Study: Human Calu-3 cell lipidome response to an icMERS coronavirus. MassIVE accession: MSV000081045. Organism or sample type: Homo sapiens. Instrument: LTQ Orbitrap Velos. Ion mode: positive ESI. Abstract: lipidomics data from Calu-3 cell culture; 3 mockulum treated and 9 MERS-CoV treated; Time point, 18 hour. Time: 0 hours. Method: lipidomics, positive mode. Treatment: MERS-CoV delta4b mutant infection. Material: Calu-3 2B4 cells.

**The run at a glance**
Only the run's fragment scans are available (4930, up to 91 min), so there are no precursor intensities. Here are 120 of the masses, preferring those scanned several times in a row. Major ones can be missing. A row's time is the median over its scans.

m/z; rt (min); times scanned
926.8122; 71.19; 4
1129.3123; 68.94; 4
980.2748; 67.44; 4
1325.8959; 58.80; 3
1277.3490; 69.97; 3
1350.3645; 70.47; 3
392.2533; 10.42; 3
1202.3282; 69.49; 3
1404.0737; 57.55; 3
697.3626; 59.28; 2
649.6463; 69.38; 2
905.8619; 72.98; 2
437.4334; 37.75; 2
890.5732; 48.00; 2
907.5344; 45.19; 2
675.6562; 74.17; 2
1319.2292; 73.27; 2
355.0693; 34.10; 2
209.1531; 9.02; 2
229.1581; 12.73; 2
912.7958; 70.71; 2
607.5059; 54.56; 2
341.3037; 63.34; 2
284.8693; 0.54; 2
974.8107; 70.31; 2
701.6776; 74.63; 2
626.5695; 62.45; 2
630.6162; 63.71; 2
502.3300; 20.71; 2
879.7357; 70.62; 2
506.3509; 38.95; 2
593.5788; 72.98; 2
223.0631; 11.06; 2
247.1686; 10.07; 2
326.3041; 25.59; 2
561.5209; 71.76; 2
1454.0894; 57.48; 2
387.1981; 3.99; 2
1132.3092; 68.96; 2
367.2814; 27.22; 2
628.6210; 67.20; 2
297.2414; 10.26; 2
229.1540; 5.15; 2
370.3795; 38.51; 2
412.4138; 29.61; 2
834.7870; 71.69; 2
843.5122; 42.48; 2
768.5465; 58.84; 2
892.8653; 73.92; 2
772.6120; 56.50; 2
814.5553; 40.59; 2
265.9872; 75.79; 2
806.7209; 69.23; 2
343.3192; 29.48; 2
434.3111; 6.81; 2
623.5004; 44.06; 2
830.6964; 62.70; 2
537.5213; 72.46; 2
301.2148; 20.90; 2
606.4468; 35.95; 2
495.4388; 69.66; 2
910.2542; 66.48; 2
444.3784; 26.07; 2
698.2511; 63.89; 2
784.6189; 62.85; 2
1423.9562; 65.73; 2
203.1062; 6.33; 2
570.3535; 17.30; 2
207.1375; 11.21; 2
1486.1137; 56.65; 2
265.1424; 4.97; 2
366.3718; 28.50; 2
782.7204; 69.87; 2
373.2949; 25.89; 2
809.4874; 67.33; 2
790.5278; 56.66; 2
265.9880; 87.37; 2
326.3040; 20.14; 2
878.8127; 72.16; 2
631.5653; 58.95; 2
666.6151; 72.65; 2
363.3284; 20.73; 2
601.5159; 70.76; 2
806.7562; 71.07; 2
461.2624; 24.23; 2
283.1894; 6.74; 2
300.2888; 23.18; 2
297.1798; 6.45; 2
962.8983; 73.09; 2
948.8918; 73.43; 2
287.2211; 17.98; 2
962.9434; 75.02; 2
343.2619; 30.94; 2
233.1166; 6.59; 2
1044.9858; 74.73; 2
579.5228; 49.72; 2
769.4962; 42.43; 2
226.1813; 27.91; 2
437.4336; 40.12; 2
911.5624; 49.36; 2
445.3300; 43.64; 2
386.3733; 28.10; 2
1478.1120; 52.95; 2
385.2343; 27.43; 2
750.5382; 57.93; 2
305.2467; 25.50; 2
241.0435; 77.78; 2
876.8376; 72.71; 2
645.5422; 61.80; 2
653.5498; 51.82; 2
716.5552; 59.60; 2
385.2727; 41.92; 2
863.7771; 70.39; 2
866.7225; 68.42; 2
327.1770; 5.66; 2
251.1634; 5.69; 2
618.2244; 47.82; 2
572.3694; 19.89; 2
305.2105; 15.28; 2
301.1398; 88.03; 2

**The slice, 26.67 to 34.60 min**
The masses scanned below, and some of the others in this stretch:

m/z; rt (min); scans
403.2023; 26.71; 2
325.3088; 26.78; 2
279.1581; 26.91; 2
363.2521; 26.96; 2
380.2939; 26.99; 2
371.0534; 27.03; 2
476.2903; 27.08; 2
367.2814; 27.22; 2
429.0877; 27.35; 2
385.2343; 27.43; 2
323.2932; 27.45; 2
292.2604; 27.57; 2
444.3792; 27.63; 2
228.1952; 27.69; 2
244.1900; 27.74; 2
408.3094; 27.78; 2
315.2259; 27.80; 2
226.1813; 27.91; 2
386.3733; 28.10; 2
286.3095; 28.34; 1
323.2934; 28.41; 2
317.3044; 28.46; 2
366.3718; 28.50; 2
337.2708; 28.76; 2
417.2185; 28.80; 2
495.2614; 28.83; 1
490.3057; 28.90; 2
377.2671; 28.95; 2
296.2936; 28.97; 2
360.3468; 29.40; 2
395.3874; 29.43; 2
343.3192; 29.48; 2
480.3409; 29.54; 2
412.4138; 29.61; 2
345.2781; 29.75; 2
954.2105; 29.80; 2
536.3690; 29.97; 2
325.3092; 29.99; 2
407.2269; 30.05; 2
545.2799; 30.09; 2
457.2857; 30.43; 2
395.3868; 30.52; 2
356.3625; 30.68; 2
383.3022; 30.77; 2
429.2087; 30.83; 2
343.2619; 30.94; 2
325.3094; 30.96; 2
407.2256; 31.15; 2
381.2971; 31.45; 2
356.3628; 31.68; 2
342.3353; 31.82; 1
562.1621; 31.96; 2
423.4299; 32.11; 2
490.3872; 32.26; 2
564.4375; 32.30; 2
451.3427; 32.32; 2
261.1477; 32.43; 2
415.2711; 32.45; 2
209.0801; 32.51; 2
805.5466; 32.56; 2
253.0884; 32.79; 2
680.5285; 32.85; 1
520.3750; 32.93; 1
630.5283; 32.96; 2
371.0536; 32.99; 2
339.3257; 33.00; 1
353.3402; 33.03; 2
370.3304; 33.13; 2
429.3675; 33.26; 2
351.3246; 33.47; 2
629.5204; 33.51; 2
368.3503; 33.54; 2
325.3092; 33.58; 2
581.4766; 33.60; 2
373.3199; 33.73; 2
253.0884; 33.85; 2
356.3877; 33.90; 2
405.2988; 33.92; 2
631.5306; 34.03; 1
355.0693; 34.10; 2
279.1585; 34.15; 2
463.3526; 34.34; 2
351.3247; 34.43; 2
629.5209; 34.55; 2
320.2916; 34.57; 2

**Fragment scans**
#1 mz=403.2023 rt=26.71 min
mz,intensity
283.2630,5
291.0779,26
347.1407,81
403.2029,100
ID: Tentative composition C23H32O4P+. Confidence 0.67.
Fragment ions:
- 291.0779: C15H16O4P+
- 347.1407: C19H24O4P+
- 403.2029: C23H32O4P+ precursor
Chance of each structure for C23H31O4P [M+H]+:
- 46% Cc1cc2c(c(C(C)(C)C)c1)OP(=O)(O)Oc1c(cc(C)cc1C(C)(C)C)C2
- 54% not listed

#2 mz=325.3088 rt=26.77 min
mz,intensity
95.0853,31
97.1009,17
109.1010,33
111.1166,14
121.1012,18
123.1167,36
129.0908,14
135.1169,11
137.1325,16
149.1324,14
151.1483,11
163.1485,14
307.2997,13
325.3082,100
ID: C21H41O2+; most likely C21H40O2 as [M+H]+. No structure assigned. Confidence 0.90.
Fragment ions:
- 95.0853: C7H11+
- 97.1009: C7H13+
- 109.1010: C8H13+
- 111.1166: C8H15+
- 121.1012: C9H13+
- 123.1167: C9H15+
- 129.0908: C7H13O2+
- 135.1169: C10H15+
- 137.1325: C10H17+
- 149.1324: C11H17+
- 151.1483: C11H19+
- 163.1485: C12H19+
- 307.2997: C21H39O+
- 325.3082: C21H41O2+ precursor

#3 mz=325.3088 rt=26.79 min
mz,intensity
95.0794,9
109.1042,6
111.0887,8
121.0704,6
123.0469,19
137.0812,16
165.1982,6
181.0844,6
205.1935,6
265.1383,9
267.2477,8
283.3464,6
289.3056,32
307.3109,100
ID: The ion is C21H41O2+. A better scan would help confirm this. Much of the strong signal is not assigned to this ion.

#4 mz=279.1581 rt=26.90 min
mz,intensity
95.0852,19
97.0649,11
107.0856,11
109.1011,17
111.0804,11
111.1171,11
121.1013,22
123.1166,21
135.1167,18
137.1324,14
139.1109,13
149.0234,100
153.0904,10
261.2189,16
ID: C16H23O4+; most likely C16H22O4 as [M+H]+. No structure assigned. Confidence 1.00. Class: Benzene and substituted derivatives.
Fragment ions:
- 95.0852: C7H11+
- 97.0649: C6H9O+
- 107.0856: C8H11+
- 109.1011: C8H13+
- 111.0804: C7H11O+
- 111.1171: C8H15+
- 121.1013: C9H13+
- 123.1166: C9H15+
- 135.1167: C10H15+
- 137.1324: C10H17+
- 139.1109: C9H15O+
- 149.0234: C8H5O3+
- 153.0904: C9H13O2+
Chance of each structure for C16H22O4 [M+H]+:
- 20% Dibutyl phthalate, CCCCOC(=O)c1ccccc1C(=O)OCCCC
- 12% Diisobutyl phthalate, CC(C)COC(=O)c1ccccc1C(=O)OCC(C)C
- 4% MEHP, CCCCC(CC)COC(=O)c1ccccc1C(=O)O
- 4% di-sec-butyl phthalate, CCC(C)OC(=O)c1ccccc1C(=O)OC(C)CC
- 3% Di-tert-butyl phthalate, CC(C)(C)OC(=O)c1ccccc1C(=O)OC(C)(C)C
- 57% not listed

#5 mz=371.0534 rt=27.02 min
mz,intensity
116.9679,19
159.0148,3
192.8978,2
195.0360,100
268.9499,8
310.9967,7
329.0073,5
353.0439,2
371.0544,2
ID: Reads as metal adduct ion. Confidence 0.78.

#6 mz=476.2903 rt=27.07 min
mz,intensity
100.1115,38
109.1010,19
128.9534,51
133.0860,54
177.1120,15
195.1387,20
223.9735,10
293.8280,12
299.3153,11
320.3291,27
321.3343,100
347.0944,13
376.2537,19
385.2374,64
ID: By mass alone: 133.0860 C6H13O3+, 109.1010 C8H13+, 100.1115 C6H14N+. Possible markers: 133.0860 (polyethylene glycol unit).

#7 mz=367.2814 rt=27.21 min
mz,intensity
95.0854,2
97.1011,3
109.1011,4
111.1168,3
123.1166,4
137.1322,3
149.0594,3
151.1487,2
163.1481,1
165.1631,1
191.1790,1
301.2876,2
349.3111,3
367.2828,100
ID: By mass alone: 165.1631 C12H21+, 163.1481 C12H19+, 151.1487 C11H19+, 137.1322 C10H17+, 123.1166 C9H15+, 111.1168 C8H15+, 109.1011 C8H13+, 97.1011 C7H13+, 95.0854 C7H11+. Tentative formulas, best first: C22H39O4+, score 0.24.

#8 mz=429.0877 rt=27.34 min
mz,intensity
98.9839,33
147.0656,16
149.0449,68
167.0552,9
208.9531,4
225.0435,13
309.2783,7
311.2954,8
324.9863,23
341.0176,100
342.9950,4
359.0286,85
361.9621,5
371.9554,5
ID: Reads as siloxane background ion. Confidence 0.95.

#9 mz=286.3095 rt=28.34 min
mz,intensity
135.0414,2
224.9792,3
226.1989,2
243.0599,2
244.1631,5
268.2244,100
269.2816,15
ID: Tentative composition C18H40NO+. Much of the strong signal is not assigned to this ion.

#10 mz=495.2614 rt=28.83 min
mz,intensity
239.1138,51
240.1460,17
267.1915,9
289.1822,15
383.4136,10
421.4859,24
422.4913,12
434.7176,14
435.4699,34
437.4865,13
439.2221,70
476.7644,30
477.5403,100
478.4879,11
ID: Tentative composition C28H41NaO4P+. Another ion of the same compound would help confirm this. Much of the strong signal is not assigned to this ion.

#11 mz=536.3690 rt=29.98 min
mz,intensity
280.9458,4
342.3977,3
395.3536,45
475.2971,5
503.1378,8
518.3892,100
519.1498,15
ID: Level 3: LPE 22:1 | C27H54NO7P | [M+H]+.
Fragment ions:
- 395.3536: C25H47O3+

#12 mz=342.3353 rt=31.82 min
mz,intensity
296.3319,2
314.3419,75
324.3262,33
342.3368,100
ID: C21H44NO2+; most likely C21H43NO2 as [M+H]+. No structure assigned. Confidence 0.89.
Fragment ions:
- 314.3419: C20H44NO+
- 324.3262: C21H42NO+
- 342.3368: C21H44NO2+ precursor

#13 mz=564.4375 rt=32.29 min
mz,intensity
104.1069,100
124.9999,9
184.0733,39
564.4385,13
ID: C30H63NO6P+; most likely C30H62NO6P as [M+H]+. No structure assigned. Confidence 0.98. Class: Glycerophospholipids.
Fragment ions:
- 104.1069: C5H14NO+
- 124.9999: C2H6O4P+
- 184.0733: C5H15NO4P+
- 564.4385: C30H63NO6P+ precursor

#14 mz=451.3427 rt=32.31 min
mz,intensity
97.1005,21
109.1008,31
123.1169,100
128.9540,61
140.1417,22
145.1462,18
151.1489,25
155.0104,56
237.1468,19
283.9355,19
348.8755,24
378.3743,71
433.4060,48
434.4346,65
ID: By mass alone: 123.1169 C9H15+, 109.1008 C8H13+, 97.1005 C7H13+.

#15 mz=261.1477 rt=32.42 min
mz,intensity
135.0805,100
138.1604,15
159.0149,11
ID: Tentative composition C16H21O3+. Confidence 0.88.
Fragment ions:
- 135.0805: C9H11O+
Chance of each structure for C16H20O3 [M+H]+:
- 12% COc1ccc(CC2(C)C(=O)CCCC2=O)cc1C
- 4% COc1ccc(CC2CCCC2=CC(=O)O)cc1C
- 84% not listed

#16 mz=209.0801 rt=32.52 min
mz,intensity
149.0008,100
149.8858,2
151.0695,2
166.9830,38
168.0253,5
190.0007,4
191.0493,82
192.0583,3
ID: Tentative composition C11H13O4+. A better scan would help confirm this. Much of the strong signal is not assigned to this ion.

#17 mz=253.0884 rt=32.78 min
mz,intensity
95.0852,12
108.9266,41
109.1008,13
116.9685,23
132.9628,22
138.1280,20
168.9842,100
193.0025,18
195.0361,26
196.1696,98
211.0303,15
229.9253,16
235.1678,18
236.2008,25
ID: By mass alone: 109.1008 C8H13+, 95.0852 C7H11+.

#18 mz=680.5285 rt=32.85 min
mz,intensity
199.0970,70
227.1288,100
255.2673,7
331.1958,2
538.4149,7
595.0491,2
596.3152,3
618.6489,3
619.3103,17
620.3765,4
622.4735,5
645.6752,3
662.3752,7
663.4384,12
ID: C36H74NO10+; most likely C36H70O10 as [M+NH4]+. No structure assigned. Confidence 0.92. Class: Fatty Acyls. A better scan would help confirm this.
Fragment ions:
- 199.0970: C10H15O4+
- 227.1288: C12H19O4+
- 255.2673: C17H35O+
Chance of each structure for C36H70O10 [M+NH4]+:
- 45% CCCCCCCCCCCC(=O)OCCOCCOCCOCCOCCOCCOCCOC(=O)CCCCCCCCC
- 6% CCCCCCCCCCCCCC(=O)OCCOCCOCCOCCOCCOCCOCCOC(=O)CCCCCCC (in silico)
- 49% not listed

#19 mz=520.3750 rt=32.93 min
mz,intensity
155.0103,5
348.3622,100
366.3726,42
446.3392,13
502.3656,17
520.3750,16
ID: Likely the lipid LPC O-19:2 (C27H54NO6P, [M+H]+). Confidence 0.81.
Fragment ions:
- 155.0103: C3H8O5P+
- 348.3622: C24H46N+
- 366.3726: C24H48NO+
- 446.3392: C24H49NO4P+
- 502.3656: C27H53NO5P+
- 520.3750: C27H55NO6P+ precursor

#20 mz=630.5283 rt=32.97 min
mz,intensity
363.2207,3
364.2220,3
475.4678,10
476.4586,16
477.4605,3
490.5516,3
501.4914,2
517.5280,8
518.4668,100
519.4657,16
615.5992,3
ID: Reads as inorganic or metal-containing ion. A better scan would help confirm this. Confidence 0.78.

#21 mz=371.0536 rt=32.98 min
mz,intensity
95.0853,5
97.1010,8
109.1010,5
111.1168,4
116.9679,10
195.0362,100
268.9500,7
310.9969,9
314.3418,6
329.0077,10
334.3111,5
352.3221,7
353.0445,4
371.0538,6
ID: Mass differences fit C3H6 to 329.0077. By mass alone: 109.1010 C8H13+, 97.1010 C7H13+.

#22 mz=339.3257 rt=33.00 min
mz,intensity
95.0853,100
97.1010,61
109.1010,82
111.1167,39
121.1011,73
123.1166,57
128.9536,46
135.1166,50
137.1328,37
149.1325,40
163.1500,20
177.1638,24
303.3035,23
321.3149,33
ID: C22H43O2+; most likely C22H42O2 as [M+H]+. No structure assigned. Confidence 0.91.
Fragment ions:
- 95.0853: C7H11+
- 97.1010: C7H13+
- 109.1010: C8H13+
- 111.1167: C8H15+
- 121.1011: C9H13+
- 123.1166: C9H15+
- 135.1166: C10H15+
- 137.1328: C10H17+
- 149.1325: C11H17+
- 177.1638: C13H21+
- 303.3035: C22H39+
- 321.3149: C22H41O+

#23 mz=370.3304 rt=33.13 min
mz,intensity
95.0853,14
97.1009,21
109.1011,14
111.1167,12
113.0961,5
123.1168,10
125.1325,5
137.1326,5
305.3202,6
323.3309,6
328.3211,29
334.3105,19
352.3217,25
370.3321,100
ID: C22H44NO3+; most likely C22H43NO3 as [M+H]+. No structure assigned. Confidence 0.95.
Fragment ions:
- 95.0853: C7H11+
- 97.1009: C7H13+
- 109.1011: C8H13+
- 111.1167: C8H15+
- 113.0961: C7H13O+
- 123.1168: C9H15+
- 125.1325: C9H17+
- 137.1326: C10H17+
- 328.3211: C20H42NO2+
- 334.3105: C22H40NO+
- 352.3217: C22H42NO2+
- 370.3321: C22H44NO3+ precursor

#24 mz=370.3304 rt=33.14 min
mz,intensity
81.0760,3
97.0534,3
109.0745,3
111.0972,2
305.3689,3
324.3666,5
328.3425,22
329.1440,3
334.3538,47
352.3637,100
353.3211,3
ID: The ion is C22H44NO3+. A better scan would help confirm this. Much of the strong signal is not assigned to this ion.

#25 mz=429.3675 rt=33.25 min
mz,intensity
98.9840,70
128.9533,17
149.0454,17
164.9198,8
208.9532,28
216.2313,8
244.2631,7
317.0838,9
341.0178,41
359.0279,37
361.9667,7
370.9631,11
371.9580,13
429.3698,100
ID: Reads as siloxane background ion. Confidence 0.95.

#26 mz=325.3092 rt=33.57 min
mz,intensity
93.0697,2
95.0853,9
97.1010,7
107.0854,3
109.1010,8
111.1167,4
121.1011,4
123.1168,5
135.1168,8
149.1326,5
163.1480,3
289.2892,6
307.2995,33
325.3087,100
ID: C21H41O2+; most likely C21H40O2 as [M+H]+. No structure assigned. Confidence 0.94. Class: Fatty Acyls.
Fragment ions:
- 93.0697: C7H9+
- 95.0853: C7H11+
- 97.1010: C7H13+
- 107.0854: C8H11+
- 109.1010: C8H13+
- 111.1167: C8H15+
- 121.1011: C9H13+
- 123.1168: C9H15+
- 135.1168: C10H15+
- 149.1326: C11H17+
- 163.1480: C12H19+
- 289.2892: C21H37+
- 307.2995: C21H39O+
- 325.3087: C21H41O2+ precursor

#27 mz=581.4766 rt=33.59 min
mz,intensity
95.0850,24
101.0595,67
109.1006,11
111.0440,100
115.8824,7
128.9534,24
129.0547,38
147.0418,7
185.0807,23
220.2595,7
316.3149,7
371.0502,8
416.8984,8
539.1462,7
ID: Tentative formulas, best first: C35H65O6+, score 0.67. Top candidate: [M+H]+ of C35H64O6. If C35H65O6+: fragments: 185.0807 C9H13O4+, 129.0547 C6H9O3+, 111.0440 C6H7O2+, 109.1006 C8H13+, 101.0595 C5H9O2+, 95.0850 C7H11+.

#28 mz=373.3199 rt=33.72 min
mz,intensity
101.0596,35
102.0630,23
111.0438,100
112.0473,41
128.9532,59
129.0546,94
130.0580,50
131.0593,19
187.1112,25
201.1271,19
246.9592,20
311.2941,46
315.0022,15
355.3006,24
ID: By mass alone: 129.0546 C6H9O3+, 111.0438 C6H7O2+, 101.0596 C5H9O2+.

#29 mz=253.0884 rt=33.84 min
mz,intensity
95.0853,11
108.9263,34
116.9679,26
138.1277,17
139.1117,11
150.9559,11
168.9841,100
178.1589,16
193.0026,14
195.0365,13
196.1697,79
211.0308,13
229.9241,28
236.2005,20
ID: By mass alone: 139.1117 C9H15O+, 95.0853 C7H11+.

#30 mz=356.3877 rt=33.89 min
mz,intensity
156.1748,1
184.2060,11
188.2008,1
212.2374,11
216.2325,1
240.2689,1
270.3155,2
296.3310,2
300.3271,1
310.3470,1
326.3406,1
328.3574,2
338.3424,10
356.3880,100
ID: Tentative composition C23H50NO+. Confidence 0.86.
Fragment ions:
- 156.1748: C10H22N+
- 184.2060: C12H26N+
- 188.2008: C11H26NO+
- 212.2374: C14H30N+
- 216.2325: C13H30NO+
- 240.2689: C16H34N+
- 270.3155: C18H40N+
- 296.3310: C20H42N+
- 300.3271: C19H42NO+
- 310.3470: C21H44N+
- 326.3406: C21H44NO+
- 328.3574: C21H46NO+
- 356.3880: C23H50NO+ precursor

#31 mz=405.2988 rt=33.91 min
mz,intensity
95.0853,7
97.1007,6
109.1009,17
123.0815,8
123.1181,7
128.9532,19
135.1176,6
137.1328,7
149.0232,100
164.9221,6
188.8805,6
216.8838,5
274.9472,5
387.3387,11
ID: Tentative composition C25H41O4+. Confidence 0.73. Class: Benzene and substituted derivatives. A better scan would help confirm this.
Fragment ions:
- 95.0853: C7H11+
- 97.1007: C7H13+
- 109.1009: C8H13+
- 135.1176: C10H15+
- 137.1328: C10H17+
- 149.0232: C8H5O3+

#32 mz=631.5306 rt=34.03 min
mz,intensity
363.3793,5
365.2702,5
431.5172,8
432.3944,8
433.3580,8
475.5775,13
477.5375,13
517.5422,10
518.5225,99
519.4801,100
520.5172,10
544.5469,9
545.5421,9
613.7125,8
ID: Reads as inorganic or metal-containing ion. Confidence 0.65.

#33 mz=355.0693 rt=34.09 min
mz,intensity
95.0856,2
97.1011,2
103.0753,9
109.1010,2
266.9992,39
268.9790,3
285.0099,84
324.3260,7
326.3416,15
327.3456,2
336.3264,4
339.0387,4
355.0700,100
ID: Reads as siloxane background ion. Confidence 0.95.

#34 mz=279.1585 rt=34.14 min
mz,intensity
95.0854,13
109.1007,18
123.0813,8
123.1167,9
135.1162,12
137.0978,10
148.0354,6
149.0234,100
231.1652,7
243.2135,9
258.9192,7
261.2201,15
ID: C16H23O4+; most likely C16H22O4 as [M+H]+. No structure assigned. Confidence 0.94. Class: Benzene and substituted derivatives.
Fragment ions:
- 95.0854: C7H11+
- 109.1007: C8H13+
- 123.0813: C8H11O+
- 123.1167: C9H15+
- 135.1162: C10H15+
- 149.0234: C8H5O3+

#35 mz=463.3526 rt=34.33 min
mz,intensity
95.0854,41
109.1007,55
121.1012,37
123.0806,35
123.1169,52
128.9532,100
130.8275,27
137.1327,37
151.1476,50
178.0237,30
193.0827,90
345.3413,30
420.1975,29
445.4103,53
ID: By mass alone: 151.1476 C11H19+, 137.1327 C10H17+, 123.1169 C9H15+, 123.0806 C8H11O+, 121.1012 C9H13+, 109.1007 C8H13+, 95.0854 C7H11+.

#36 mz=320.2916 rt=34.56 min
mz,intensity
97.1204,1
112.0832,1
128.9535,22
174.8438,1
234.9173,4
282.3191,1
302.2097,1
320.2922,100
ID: Tentative composition C19H39NNaO+. Another ion of the same compound would help confirm this.

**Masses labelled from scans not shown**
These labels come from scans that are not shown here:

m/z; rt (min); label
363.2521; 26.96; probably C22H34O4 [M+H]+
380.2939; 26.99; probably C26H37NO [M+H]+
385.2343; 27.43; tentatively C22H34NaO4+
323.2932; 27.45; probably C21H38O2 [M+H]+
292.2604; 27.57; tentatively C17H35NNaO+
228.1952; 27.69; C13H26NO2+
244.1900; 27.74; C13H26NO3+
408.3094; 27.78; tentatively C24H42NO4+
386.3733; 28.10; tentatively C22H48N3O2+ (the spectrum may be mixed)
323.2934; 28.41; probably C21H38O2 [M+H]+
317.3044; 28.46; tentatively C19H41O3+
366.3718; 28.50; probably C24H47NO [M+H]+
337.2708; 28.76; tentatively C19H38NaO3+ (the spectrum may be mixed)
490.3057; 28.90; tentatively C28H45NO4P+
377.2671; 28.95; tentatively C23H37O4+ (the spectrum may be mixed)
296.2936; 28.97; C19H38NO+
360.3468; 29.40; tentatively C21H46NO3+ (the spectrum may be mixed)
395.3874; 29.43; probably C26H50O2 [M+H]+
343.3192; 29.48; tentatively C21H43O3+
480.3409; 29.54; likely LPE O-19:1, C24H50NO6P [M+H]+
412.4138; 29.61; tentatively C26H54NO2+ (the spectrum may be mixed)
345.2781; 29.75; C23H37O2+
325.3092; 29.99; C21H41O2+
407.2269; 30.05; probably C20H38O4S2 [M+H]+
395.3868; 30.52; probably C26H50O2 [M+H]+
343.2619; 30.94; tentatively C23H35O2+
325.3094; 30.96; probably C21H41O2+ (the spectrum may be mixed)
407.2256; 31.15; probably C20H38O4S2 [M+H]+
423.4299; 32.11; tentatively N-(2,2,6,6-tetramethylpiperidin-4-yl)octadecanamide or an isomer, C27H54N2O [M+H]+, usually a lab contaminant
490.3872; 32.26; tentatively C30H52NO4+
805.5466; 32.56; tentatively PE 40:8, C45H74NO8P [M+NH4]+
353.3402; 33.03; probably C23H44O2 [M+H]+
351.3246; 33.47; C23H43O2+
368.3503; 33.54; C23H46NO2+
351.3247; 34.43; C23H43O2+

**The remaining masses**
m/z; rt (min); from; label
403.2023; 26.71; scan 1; tentatively C23H32O4P+
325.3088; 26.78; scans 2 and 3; probably C21H40O2 [M+H]+
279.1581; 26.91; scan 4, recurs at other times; probably C16H22O4 [M+H]+ (perhaps background, or a peak's tail)
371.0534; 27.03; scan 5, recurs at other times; probably a metal adduct ion (perhaps background, or a peak's tail)
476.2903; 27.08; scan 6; unlabelled
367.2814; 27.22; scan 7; unlabelled
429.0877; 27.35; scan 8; probably a siloxane background ion
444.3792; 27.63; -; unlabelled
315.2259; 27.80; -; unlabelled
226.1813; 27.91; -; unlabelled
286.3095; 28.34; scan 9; tentatively C18H40NO+ (the spectrum may be mixed)
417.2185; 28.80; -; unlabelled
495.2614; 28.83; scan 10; tentatively C28H41NaO4P+ (the spectrum may be mixed)
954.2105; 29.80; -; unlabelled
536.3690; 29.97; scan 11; LPE 22:1, C27H54NO7P [M+H]+
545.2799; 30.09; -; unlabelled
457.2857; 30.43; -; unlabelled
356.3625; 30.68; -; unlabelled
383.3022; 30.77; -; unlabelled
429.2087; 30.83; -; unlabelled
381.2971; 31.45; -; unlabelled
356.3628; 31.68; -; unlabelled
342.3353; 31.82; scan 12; probably C21H43NO2 [M+H]+
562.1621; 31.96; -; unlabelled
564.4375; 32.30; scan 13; probably C30H62NO6P [M+H]+
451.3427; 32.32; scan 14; unlabelled
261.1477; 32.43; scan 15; tentatively C16H21O3+
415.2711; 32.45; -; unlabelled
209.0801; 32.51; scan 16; tentatively C11H13O4+ (the spectrum may be mixed)
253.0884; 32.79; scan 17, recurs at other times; unlabelled (perhaps background, or a peak's tail)
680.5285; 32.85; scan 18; probably C36H70O10 [M+NH4]+
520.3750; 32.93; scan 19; likely LPC O-19:2, C27H54NO6P [M+H]+
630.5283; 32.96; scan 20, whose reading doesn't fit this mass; unlabelled
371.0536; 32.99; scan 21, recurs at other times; unlabelled (perhaps background, or a peak's tail)
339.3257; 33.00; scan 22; probably C22H42O2 [M+H]+
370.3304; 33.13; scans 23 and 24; probably C22H43NO3 [M+H]+
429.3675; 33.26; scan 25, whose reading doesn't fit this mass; unlabelled
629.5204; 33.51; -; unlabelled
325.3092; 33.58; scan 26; probably C21H40O2 [M+H]+
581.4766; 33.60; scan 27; unlabelled
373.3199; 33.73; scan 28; unlabelled
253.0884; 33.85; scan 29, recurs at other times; unlabelled (perhaps background, or a peak's tail)
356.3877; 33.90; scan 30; tentatively C23H50NO+
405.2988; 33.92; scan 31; tentatively C25H41O4+
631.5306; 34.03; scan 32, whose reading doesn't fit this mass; unlabelled
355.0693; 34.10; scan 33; probably a siloxane background ion
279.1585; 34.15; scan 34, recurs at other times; probably C16H22O4 [M+H]+ (perhaps background, or a peak's tail)
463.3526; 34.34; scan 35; unlabelled
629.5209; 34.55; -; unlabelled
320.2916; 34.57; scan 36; tentatively C19H39NNaO+